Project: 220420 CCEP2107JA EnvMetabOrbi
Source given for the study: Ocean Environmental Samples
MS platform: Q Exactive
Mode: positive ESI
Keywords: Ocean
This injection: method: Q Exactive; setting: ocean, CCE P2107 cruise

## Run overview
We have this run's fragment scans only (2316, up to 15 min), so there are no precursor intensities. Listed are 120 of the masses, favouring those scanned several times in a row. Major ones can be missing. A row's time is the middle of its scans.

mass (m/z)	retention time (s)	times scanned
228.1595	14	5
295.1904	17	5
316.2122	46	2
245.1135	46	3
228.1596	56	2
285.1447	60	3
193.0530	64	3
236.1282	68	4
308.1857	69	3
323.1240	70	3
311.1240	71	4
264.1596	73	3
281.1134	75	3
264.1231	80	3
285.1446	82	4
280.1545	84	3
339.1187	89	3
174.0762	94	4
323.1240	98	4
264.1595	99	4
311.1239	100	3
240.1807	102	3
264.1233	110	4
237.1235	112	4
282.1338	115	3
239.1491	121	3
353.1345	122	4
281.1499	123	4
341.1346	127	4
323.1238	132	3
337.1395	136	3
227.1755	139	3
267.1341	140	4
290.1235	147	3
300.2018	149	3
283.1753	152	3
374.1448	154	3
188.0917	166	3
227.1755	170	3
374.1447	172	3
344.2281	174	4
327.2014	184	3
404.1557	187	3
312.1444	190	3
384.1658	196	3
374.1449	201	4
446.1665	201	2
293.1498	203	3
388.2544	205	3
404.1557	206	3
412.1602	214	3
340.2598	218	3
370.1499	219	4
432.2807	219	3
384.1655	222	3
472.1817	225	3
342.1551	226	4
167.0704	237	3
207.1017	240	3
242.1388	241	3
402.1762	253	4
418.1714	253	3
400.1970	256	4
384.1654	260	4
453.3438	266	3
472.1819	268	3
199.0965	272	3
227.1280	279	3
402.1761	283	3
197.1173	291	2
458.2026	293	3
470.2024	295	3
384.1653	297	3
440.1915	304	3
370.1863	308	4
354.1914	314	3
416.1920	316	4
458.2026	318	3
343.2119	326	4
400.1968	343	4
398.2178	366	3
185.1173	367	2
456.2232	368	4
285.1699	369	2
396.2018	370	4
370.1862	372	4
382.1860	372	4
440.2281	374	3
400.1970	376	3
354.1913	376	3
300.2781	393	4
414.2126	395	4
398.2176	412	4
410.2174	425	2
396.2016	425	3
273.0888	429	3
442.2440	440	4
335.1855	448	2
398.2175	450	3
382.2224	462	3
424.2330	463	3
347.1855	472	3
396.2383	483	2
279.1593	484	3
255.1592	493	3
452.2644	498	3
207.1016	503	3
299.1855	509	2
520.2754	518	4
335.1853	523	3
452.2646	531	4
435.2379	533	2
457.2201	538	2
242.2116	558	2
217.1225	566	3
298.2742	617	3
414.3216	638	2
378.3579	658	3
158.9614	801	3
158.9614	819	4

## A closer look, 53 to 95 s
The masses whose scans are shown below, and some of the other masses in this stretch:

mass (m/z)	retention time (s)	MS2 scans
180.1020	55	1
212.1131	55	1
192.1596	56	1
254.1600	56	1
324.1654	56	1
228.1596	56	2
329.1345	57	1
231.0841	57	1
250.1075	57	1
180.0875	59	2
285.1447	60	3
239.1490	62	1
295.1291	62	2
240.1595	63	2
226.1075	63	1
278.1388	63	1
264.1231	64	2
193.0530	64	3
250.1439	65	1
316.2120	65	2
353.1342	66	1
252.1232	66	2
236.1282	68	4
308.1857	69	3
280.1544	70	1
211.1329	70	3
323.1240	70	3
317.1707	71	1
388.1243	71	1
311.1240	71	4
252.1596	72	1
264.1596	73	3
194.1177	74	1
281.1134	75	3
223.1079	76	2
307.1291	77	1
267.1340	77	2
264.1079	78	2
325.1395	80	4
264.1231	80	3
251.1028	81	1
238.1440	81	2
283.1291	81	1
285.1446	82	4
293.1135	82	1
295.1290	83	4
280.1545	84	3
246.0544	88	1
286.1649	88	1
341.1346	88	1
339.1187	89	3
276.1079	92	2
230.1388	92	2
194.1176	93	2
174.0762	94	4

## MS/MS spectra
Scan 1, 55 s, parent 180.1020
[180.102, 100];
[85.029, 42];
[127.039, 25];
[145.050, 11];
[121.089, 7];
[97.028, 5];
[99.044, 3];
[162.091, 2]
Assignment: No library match. Formula: undetermined. Low-mass fragments fit 99.044 C5H7O2+, 97.028 C5H5O2+, 85.029 C4H5O2+.

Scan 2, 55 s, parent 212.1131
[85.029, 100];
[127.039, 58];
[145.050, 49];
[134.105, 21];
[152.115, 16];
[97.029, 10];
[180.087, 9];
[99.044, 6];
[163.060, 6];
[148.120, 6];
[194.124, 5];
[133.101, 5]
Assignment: [M+NH4]+ of C7H14O6; a weak lead is Methyl beta-galactoside, COC1OC(CO)C(O)C(O)C1O or something close to it.
Peak assignments:
85.029 = C4H5O2+
97.029 = C5H5O2+
99.044 = C5H7O2+
127.039 = C6H7O3+
145.050 = C6H9O4+
163.060 = C6H11O5+
180.087 = C6H14NO5+ loss of CH4O
Chance of each structure for C7H14O6 [M+NH4]+:
0.13 Methyl beta-galactoside, COC1OC(CO)C(O)C(O)C1O
0.05 1-(5-hydroxy-4-methoxy-1,3-dioxan-2-yl)ethane-1,2-diol, COC1OC(C(O)CO)OCC1O
0.82 none of these

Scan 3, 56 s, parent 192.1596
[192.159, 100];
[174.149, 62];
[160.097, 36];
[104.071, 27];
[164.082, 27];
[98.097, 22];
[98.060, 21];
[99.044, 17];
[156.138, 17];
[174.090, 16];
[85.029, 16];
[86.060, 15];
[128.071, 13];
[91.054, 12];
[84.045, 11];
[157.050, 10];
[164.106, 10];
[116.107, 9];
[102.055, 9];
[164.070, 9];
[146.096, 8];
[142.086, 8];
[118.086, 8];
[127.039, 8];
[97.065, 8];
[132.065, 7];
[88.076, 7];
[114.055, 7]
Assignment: C9H22NO3+; most likely C9H21NO3 as [M+H]+. No structure assigned.
Peak assignments:
84.045 = C4H6NO+
85.029 = C4H5O2+
86.060 = C4H8NO+
88.076 = C4H10NO+
91.054 = C7H7+
97.065 = C6H9O+
98.060 = C5H8NO+
98.097 = C6H12N+
99.044 = C5H7O2+
102.055 = C4H8NO2+
104.071 = C4H10NO2+ loss of C5H12O
116.107 = C6H14NO+ loss of C3H8O2
118.086 = C5H12NO2+ loss of C4H10O
156.138 = C9H18NO+ loss of 2 H2O
174.149 = C9H20NO2+ loss of H2O
192.159 = precursor
Chance of each structure for C9H21NO3 [M+H]+:
0.12 Triisopropanolamine, CC(O)CN(CC(C)O)CC(C)O
0.88 none of these

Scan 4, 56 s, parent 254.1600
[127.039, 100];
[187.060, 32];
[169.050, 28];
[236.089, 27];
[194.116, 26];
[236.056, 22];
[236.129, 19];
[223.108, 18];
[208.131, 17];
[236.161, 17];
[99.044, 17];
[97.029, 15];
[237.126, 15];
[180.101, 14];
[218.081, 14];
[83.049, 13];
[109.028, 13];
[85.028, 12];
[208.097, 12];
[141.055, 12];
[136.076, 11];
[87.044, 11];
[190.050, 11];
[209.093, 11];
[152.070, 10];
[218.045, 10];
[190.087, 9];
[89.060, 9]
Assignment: Ion formula probably C10H24NO6+. This spectrum alone may not be enough to confirm it.

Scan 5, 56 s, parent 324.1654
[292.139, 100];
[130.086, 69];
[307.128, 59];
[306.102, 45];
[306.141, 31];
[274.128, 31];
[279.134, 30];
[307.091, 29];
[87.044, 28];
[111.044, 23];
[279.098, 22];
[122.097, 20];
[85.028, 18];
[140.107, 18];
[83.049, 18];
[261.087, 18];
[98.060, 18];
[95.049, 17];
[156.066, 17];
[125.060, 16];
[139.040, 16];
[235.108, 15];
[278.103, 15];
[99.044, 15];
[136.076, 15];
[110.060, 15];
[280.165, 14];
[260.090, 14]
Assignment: Ion formula probably C13H26NO8+.
Peak assignments:
83.049 = C5H7O+
85.028 = C4H5O2+
87.044 = C4H7O2+
95.049 = C6H7O+
98.060 = C5H8NO+
99.044 = C5H7O2+
110.060 = C6H8NO+
111.044 = C6H7O2+
122.097 = C8H12N+
125.060 = C7H9O2+
130.086 = C6H12NO2+
136.076 = C8H10NO+
139.040 = C7H7O3+
140.107 = C8H14NO+
156.066 = C7H10NO3+
260.090 = C11H16O7+•
274.128 = C12H20NO6+
292.139 = C12H22NO7+ loss of CH4O

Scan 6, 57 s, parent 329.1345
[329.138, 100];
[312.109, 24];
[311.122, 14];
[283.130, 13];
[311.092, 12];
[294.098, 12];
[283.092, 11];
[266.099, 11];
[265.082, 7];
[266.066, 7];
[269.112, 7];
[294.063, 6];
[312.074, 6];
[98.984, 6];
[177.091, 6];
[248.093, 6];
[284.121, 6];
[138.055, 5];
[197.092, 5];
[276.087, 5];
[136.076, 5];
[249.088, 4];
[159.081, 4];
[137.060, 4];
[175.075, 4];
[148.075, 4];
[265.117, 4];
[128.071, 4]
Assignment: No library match. Formula: undetermined. Mass differences fit NH3 to 312.109, H2O + NH3 to 294.098, CH2O2 to 283.130, C2H6O to 283.092. Low-mass fragments fit 138.055 C7H8NO2+, 137.060 C8H9O2+, 136.076 C8H10NO+, 128.071 C6H10NO2+. Often a marker: 136.076 (tyrosine immonium); isomers are possible.

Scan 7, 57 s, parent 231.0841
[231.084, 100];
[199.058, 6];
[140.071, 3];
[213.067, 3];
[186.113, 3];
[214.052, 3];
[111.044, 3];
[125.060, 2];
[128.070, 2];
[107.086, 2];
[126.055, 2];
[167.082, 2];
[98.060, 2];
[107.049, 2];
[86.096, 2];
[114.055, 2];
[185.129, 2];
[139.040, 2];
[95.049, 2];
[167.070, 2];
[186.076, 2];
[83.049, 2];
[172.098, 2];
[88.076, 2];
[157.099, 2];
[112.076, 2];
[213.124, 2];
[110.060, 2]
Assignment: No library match. Formula: undetermined. Mass differences fit CH4O to 199.058. Low-mass fragments fit 167.082 C8H11N2O2+, 140.071 C7H10NO2+, 128.070 C6H10NO2+, 126.055 C6H8NO2+, 114.055 C5H8NO2+, 112.076 C6H10NO+, 110.060 C6H8NO+, 107.086 C8H11+, 107.049 C7H7O+, 98.060 C5H8NO+, 95.049 C6H7O+, 88.076 C4H10NO+.

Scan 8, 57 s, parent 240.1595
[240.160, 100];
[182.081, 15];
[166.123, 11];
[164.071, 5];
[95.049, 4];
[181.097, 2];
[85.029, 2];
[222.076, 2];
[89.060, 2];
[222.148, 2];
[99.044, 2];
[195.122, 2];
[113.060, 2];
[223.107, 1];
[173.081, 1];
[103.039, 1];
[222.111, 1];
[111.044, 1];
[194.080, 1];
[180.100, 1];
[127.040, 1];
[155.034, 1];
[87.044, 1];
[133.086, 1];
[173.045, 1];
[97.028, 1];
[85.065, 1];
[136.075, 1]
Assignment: Ion formula probably C13H22NO3+.
Peak assignments:
85.029 = C4H5O2+
85.065 = C5H9O+
87.044 = C4H7O2+
95.049 = C6H7O+
97.028 = C5H5O2+
99.044 = C5H7O2+
103.039 = C4H7O3+
111.044 = C6H7O2+
113.060 = C6H9O2+
127.040 = C6H7O3+
136.075 = C8H10NO+
166.123 = C10H16NO+ loss of C3H6O2
182.081 = C9H12NO3+ loss of C4H10
222.148 = C13H20NO2+ loss of H2O
240.160 = precursor

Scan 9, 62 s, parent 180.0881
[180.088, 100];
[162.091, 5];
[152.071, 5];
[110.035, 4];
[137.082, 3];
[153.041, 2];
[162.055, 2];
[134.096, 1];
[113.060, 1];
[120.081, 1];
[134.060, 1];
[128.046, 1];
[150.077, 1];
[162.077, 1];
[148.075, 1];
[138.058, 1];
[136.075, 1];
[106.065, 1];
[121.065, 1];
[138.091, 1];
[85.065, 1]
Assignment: C7H10N5O+; most likely C7H9N5O as [M+H]+. No structure assigned.

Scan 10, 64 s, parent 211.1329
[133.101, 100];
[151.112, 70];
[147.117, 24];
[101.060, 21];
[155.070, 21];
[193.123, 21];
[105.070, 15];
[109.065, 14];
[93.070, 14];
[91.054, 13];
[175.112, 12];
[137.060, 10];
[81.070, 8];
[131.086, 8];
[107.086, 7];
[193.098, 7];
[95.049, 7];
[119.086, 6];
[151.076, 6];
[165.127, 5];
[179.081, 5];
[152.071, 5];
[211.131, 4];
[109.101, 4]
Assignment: Level 2: Jasmonic acid | C12H18O3 | [M+H]+ | CCC=CCC1C(=O)CCC1CC(=O)O. (Fatty Acyls).
Peak assignments:
81.070 = C6H9+
91.054 = C7H7+
93.070 = C7H9+
95.049 = C6H7O+
105.070 = C8H9+
107.086 = C8H11+
109.065 = C7H9O+
109.101 = C8H13+
119.086 = C9H11+ loss of C3H8O3
131.086 = C10H11+
133.101 = C10H13+ loss of C2H6O3
137.060 = C8H9O2+ loss of C4H10O
147.117 = C11H15+ loss of CH2O2 + H2O
151.076 = C9H11O2+ loss of C3H8O
151.112 = C10H15O+ (*C1CCC(=O)C1CC=CCC)
155.070 = C8H11O3+ (*CC1C(=O)CCC1CC(=O)O)
165.127 = C11H17O+ loss of CH2O2
175.112 = C12H15O+ loss of 2 H2O
193.123 = C12H17O2+ loss of H2O
211.131 = precursor

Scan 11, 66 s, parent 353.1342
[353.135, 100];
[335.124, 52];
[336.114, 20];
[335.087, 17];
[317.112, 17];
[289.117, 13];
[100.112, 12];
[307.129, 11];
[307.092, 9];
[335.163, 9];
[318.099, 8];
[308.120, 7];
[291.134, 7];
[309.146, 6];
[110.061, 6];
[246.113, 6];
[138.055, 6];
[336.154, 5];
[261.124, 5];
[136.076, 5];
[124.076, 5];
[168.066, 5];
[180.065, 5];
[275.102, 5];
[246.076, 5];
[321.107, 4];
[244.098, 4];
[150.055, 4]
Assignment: Ion formula probably C16H21N2O7+.
Peak assignments:
100.112 = C6H14N+
110.061 = C6H8NO+
124.076 = C7H10NO+
136.076 = C8H10NO+
138.055 = C7H8NO2+
150.055 = C8H8NO2+
168.066 = C8H10NO3+
180.065 = C9H10NO3+
244.098 = C14H14NO3+
246.076 = C13H12NO4+
246.113 = C14H16NO3+
261.124 = C14H17N2O3+ loss of C2H4O4
275.102 = C14H15N2O4+ loss of C2H6O3
291.134 = C15H19N2O4+ loss of CH2O3
307.092 = C14H15N2O6+ loss of C2H6O
307.129 = C15H19N2O5+ loss of CH2O2
309.146 = C15H21N2O5+ loss of CO2
335.124 = C16H19N2O6+ loss of H2O
353.135 = precursor

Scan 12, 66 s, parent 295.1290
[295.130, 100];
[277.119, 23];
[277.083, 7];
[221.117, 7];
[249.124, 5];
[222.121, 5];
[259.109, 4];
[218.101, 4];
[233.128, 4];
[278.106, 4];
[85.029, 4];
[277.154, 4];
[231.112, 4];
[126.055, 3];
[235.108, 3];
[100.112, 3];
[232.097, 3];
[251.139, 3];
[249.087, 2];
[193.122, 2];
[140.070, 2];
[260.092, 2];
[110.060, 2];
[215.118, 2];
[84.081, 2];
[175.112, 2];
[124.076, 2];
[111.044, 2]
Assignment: Composition C14H19N2O5+; not identified further.
Peak assignments:
84.081 = C5H10N+
85.029 = C4H5O2+
100.112 = C6H14N+
110.060 = C6H8NO+
111.044 = C6H7O2+
124.076 = C7H10NO+
126.055 = C6H8NO2+
140.070 = C7H10NO2+
175.112 = C12H15O+
193.122 = C12H17O2+
215.118 = C13H15N2O+ loss of CH4O4
221.117 = C13H17O3+ loss of CH2N2O2
231.112 = C13H15N2O2+ loss of CH2O2 + H2O
232.097 = C13H14NO3+ loss of CH5NO2
233.128 = C13H17N2O2+ loss of CH2O3
235.108 = C12H15N2O3+ loss of C2H4O2
249.087 = C12H13N2O4+ loss of C2H6O
249.124 = C13H17N2O3+ loss of CH2O2
251.139 = C13H19N2O3+ loss of CO2
259.109 = C14H15N2O3+ loss of 2 H2O
260.092 = C14H14NO4+ loss of H2O + NH3
277.119 = C14H17N2O4+ loss of H2O
295.130 = precursor

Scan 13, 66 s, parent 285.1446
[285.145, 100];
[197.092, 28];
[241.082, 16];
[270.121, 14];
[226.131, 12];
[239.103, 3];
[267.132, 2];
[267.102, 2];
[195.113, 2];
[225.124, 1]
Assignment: Palythene, C13H20N2O5, [M+H]+, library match (level 2). SMILES O=C(O)CN=C1CC(O)(CO)CC(NC=CC)=C1OC The isomer CCC=NC1=C(OC)C(=NCC(=O)O)CC(O)(CO)C1 fits about as well. (Organic acids and derivatives > Carboxylic acids and derivatives).
Peak assignments:
195.113 = C10H15N2O2+ loss of C3H6O3
197.092 = C9H13N2O3+ loss of C4H8O2
226.131 = C11H18N2O3+•
239.103 = C11H15N2O4+ loss of C2H6O
241.082 = C10H13N2O5+ loss of C3H8
270.121 = C12H18N2O5+•
285.145 = precursor

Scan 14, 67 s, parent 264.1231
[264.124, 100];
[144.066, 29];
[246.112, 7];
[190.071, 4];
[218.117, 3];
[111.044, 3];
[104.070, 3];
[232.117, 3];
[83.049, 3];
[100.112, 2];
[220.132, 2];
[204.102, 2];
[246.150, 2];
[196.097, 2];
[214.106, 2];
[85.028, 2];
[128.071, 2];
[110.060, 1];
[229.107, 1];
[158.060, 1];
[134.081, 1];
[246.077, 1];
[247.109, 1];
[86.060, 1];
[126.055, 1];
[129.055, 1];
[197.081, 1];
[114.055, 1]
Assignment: Composition C14H18NO4+; not identified further.
Peak assignments:
83.049 = C5H7O+
85.028 = C4H5O2+
86.060 = C4H8NO+
100.112 = C6H14N+
104.070 = C4H10NO2+
110.060 = C6H8NO+
111.044 = C6H7O2+
114.055 = C5H8NO2+
126.055 = C6H8NO2+
128.071 = C6H10NO2+
129.055 = C6H9O3+
134.081 = C5H12NO3+
144.066 = C6H10NO3+
158.060 = C10H8NO+
196.097 = C10H14NO3+ loss of C4H4O
197.081 = C10H13O4+ loss of C4H5N
204.102 = C12H14NO2+ loss of C2H4O2
218.117 = C13H16NO2+ loss of CH2O2
246.112 = C14H16NO3+ loss of H2O
264.124 = precursor

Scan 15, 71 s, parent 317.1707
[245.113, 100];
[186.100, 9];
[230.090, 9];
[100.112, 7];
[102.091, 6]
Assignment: C14H25N2O6+; most likely C14H24N2O6 as [M+H]+. No structure assigned. Class: Carboxylic acids and derivatives.
Peak assignments:
100.112 = C6H14N+
102.091 = C5H12NO+
245.113 = C10H17N2O5+ loss of C4H8O

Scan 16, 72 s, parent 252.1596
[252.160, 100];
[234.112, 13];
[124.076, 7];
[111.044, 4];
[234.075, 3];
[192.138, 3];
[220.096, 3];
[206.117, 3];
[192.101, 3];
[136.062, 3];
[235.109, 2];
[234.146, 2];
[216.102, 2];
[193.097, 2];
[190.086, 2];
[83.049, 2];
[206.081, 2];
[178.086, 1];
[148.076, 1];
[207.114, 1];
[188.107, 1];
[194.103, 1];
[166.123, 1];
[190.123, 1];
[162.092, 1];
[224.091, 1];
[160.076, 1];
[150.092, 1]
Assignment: Ion formula probably C14H22NO3+.

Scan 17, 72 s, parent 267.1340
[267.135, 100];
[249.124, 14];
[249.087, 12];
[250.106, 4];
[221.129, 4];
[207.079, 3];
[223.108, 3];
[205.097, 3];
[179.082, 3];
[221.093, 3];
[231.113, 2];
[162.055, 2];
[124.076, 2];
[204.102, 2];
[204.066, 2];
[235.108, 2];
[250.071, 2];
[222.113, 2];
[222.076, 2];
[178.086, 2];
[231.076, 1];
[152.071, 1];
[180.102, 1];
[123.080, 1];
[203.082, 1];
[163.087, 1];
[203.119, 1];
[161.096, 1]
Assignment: Composition C13H19N2O4+; not identified further.
Peak assignments:
123.080 = C8H11O+
124.076 = C7H10NO+
152.071 = C8H10NO2+
161.096 = C11H13O+
162.055 = C9H8NO2+
163.087 = C9H11N2O+
178.086 = C10H12NO2+ loss of C3H7NO2
179.082 = C9H11N2O2+ loss of C4H8O2
180.102 = C10H14NO2+ loss of C3H5NO2
203.082 = C11H11N2O2+
204.066 = C11H10NO3+
204.102 = C12H14NO2+ loss of CH5NO2
205.097 = C11H13N2O2+ loss of C2H6O2
221.093 = C11H13N2O3+ loss of C2H6O
221.129 = C12H17N2O2+ loss of CH2O2
222.076 = C11H12NO4+ loss of C2H7N
222.113 = C12H16NO3+ loss of CH3NO
223.108 = C11H15N2O3+ loss of C2H4O
231.113 = C13H15N2O2+ loss of 2 H2O
235.108 = C12H15N2O3+ loss of CH4O
249.124 = C13H17N2O3+ loss of H2O
267.135 = precursor

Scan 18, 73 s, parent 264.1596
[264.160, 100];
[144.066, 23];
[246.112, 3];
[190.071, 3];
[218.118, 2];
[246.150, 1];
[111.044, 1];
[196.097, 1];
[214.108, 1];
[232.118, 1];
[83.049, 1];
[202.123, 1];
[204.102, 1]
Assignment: Composition C15H22NO3+; not identified further.
Peak assignments:
83.049 = C5H7O+
111.044 = C6H7O2+
144.066 = C6H10NO3+
196.097 = C10H14NO3+ loss of C5H8
202.123 = C13H16NO+ loss of C2H6O2
204.102 = C12H14NO2+ loss of C3H8O
218.118 = C13H16NO2+ loss of C2H6O
264.160 = precursor

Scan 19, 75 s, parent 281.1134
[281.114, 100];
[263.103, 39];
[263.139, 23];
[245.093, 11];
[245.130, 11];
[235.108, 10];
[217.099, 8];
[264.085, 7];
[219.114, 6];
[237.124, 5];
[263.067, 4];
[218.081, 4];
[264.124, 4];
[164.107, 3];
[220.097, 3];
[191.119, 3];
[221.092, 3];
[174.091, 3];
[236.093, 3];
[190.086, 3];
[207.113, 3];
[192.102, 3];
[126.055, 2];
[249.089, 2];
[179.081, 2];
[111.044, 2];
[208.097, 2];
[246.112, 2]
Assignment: Composition C13H17N2O5+; not identified further. This scan alone may not settle the call.
Peak assignments:
111.044 = C6H7O2+
126.055 = C6H8NO2+
164.107 = C10H14NO+
174.091 = C11H12NO+
179.081 = C9H11N2O2+
190.086 = C11H12NO2+ loss of C2H5NO3
191.119 = C11H15N2O+ loss of C2H2O4
192.102 = C11H14NO2+ loss of C2H3NO3
207.113 = C11H15N2O2+ loss of C2H2O3
208.097 = C11H14NO3+ loss of C2H3NO2
218.081 = C12H12NO3+ loss of CH5NO2
220.097 = C12H14NO3+ loss of CH3NO2
221.092 = C11H13N2O3+ loss of C2H4O2
235.108 = C12H15N2O3+ loss of CH2O2
236.093 = C12H14NO4+ loss of CH3NO
237.124 = C12H17N2O3+ loss of CO2
245.093 = C13H13N2O3+ loss of 2 H2O
263.103 = C13H15N2O4+ loss of H2O
281.114 = precursor

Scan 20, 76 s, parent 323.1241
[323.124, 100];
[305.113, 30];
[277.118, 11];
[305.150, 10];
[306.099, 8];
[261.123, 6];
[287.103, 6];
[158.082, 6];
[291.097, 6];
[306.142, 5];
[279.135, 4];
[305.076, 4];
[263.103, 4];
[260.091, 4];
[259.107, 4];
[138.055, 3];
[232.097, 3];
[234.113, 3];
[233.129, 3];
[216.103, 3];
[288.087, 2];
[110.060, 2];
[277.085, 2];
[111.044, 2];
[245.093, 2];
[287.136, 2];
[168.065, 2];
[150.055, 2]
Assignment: Composition C15H19N2O6+; not identified further.
Peak assignments:
110.060 = C6H8NO+
111.044 = C6H7O2+
138.055 = C7H8NO2+
150.055 = C8H8NO2+
158.082 = C7H12NO3+
168.065 = C8H10NO3+
216.103 = C13H14NO2+
232.097 = C13H14NO3+ loss of C2H5NO3
233.129 = C13H17N2O2+ loss of C2H2O4
234.113 = C13H16NO3+ loss of C2H3NO3
245.093 = C13H13N2O3+ loss of C2H6O3
260.091 = C14H14NO4+ loss of CH5NO2
261.123 = C14H17N2O3+ loss of CH2O3
263.103 = C13H15N2O4+ loss of C2H4O2
277.118 = C14H17N2O4+ loss of CH2O2
279.135 = C14H19N2O4+ loss of CO2
287.103 = C15H15N2O4+ loss of 2 H2O
288.087 = C15H14NO5+ loss of H2O + NH3
291.097 = C14H15N2O5+ loss of CH4O
305.113 = C15H17N2O5+ loss of H2O
323.124 = precursor

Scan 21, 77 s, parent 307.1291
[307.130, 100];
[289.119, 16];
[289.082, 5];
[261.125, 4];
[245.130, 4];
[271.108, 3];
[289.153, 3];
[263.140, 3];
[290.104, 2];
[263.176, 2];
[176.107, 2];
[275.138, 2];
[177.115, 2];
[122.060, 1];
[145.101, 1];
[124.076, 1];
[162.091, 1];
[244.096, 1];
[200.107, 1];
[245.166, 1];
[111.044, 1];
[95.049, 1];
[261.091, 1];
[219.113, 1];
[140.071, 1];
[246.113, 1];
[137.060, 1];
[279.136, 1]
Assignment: Composition C15H19N2O5+; not identified further.
Peak assignments:
95.049 = C6H7O+
111.044 = C6H7O2+
122.060 = C7H8NO+
124.076 = C7H10NO+
137.060 = C8H9O2+
140.071 = C7H10NO2+
145.101 = C11H13+
162.091 = C10H12NO+
176.107 = C11H14NO+
200.107 = C13H14NO+
219.113 = C12H15N2O2+ loss of C3H4O3
244.096 = C14H14NO3+ loss of CH5NO2
245.130 = C14H17N2O2+ loss of CH2O3
246.113 = C14H16NO3+ loss of CH3NO2
261.125 = C14H17N2O3+ loss of CH2O2
263.140 = C14H19N2O3+ loss of CO2
271.108 = C15H15N2O3+ loss of 2 H2O
289.119 = C15H17N2O4+ loss of H2O
307.130 = precursor

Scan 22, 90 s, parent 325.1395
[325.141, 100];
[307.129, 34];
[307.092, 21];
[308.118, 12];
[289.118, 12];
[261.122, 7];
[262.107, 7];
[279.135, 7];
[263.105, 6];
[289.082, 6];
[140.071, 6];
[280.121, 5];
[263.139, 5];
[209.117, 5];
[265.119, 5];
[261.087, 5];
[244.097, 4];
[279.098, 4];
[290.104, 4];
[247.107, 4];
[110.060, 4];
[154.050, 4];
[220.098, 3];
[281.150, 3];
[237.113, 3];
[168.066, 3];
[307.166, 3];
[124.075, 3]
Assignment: Composition C15H21N2O6+; not identified further.
Peak assignments:
110.060 = C6H8NO+
124.075 = C7H10NO+
140.071 = C7H10NO2+
154.050 = C7H8NO3+
168.066 = C8H10NO3+
209.117 = C12H17O3+
220.098 = C12H14NO3+
237.113 = C13H17O4+ loss of C2H4N2O2
244.097 = C14H14NO3+
247.107 = C13H15N2O3+ loss of C2H6O3
261.087 = C13H13N2O4+
263.139 = C14H19N2O3+ loss of CH2O3
265.119 = C13H17N2O4+ loss of C2H4O2
279.098 = C13H15N2O5+ loss of C2H6O
279.135 = C14H19N2O4+ loss of CH2O2
281.150 = C14H21N2O4+ loss of CO2
289.118 = C15H17N2O4+ loss of 2 H2O
307.129 = C15H19N2O5+ loss of H2O
325.141 = precursor

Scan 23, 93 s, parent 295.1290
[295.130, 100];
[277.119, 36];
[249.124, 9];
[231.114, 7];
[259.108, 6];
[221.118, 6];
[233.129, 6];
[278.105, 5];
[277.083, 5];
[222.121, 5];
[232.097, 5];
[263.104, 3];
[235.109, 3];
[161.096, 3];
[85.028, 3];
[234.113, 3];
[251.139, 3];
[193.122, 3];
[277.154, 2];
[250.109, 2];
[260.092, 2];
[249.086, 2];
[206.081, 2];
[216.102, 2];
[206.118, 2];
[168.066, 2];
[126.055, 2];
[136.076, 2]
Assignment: Composition C14H19N2O5+; not identified further.
Peak assignments:
85.028 = C4H5O2+
126.055 = C6H8NO2+
136.076 = C8H10NO+
161.096 = C11H13O+
168.066 = C8H10NO3+
193.122 = C12H17O2+
206.081 = C11H12NO3+ loss of C3H7NO2
206.118 = C12H16NO2+ loss of C2H3NO3
216.102 = C13H14NO2+ loss of CH5NO3
221.118 = C13H17O3+ loss of CH2N2O2
232.097 = C13H14NO3+ loss of CH5NO2
233.129 = C13H17N2O2+ loss of CH2O3
234.113 = C13H16NO3+ loss of CH3NO2
235.109 = C12H15N2O3+ loss of C2H4O2
249.086 = C12H13N2O4+ loss of C2H6O
249.124 = C13H17N2O3+ loss of CH2O2
250.109 = C13H16NO4+ loss of CH3NO
251.139 = C13H19N2O3+ loss of CO2
259.108 = C14H15N2O3+ loss of 2 H2O
260.092 = C14H14NO4+ loss of H2O + NH3
263.104 = C13H15N2O4+ loss of CH4O
277.119 = C14H17N2O4+ loss of H2O
295.130 = precursor

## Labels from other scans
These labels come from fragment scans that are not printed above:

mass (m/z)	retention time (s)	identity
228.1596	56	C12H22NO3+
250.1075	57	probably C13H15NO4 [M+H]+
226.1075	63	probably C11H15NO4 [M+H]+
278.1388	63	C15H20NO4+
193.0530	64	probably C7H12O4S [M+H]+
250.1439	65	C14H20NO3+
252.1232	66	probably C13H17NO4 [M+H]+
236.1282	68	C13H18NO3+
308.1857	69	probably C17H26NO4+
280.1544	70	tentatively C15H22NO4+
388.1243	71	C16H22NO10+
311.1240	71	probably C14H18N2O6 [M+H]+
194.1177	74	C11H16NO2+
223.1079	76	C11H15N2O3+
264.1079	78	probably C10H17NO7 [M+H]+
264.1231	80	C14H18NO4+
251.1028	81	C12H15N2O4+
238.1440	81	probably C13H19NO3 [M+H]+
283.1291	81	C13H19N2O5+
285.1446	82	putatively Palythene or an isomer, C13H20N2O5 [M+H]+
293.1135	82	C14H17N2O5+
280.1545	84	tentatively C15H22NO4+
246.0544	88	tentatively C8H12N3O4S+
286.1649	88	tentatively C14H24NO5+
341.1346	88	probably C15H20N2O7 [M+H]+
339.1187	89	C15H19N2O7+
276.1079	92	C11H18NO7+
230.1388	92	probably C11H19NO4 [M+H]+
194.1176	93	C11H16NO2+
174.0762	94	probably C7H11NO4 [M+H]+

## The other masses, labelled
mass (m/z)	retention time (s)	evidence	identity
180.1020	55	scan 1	unlabelled
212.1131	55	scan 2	tentatively Methyl beta-galactoside or an isomer, C7H14O6 [M+NH4]+
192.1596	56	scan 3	probably C9H21NO3 [M+H]+
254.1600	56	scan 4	tentatively C10H24NO6+
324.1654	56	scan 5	tentatively C13H26NO8+
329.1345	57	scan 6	unlabelled
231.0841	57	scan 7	unlabelled
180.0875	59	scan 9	probably C7H9N5O [M+H]+
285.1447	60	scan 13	putatively Palythene or an isomer, C13H20N2O5 [M+H]+
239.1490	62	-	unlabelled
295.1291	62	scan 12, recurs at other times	C14H19N2O5+ (perhaps background, or a peak's tail)
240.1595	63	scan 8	tentatively C13H22NO3+
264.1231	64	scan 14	C14H18NO4+
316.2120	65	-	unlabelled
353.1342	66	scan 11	tentatively C16H21N2O7+
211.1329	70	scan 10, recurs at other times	putatively Jasmonic acid, C12H18O3 [M+H]+ (perhaps background, or a peak's tail)
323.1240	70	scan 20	C15H19N2O6+
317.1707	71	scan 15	probably C14H24N2O6 [M+H]+
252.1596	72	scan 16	tentatively C14H22NO3+
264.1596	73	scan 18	C15H22NO3+
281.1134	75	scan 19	probably C13H17N2O5+
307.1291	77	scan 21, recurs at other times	C15H19N2O5+ (perhaps background, or a peak's tail)
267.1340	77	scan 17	C13H19N2O4+
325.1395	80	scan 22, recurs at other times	C15H21N2O6+ (perhaps background, or a peak's tail)
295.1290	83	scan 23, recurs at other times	C14H19N2O5+ (perhaps background, or a peak's tail)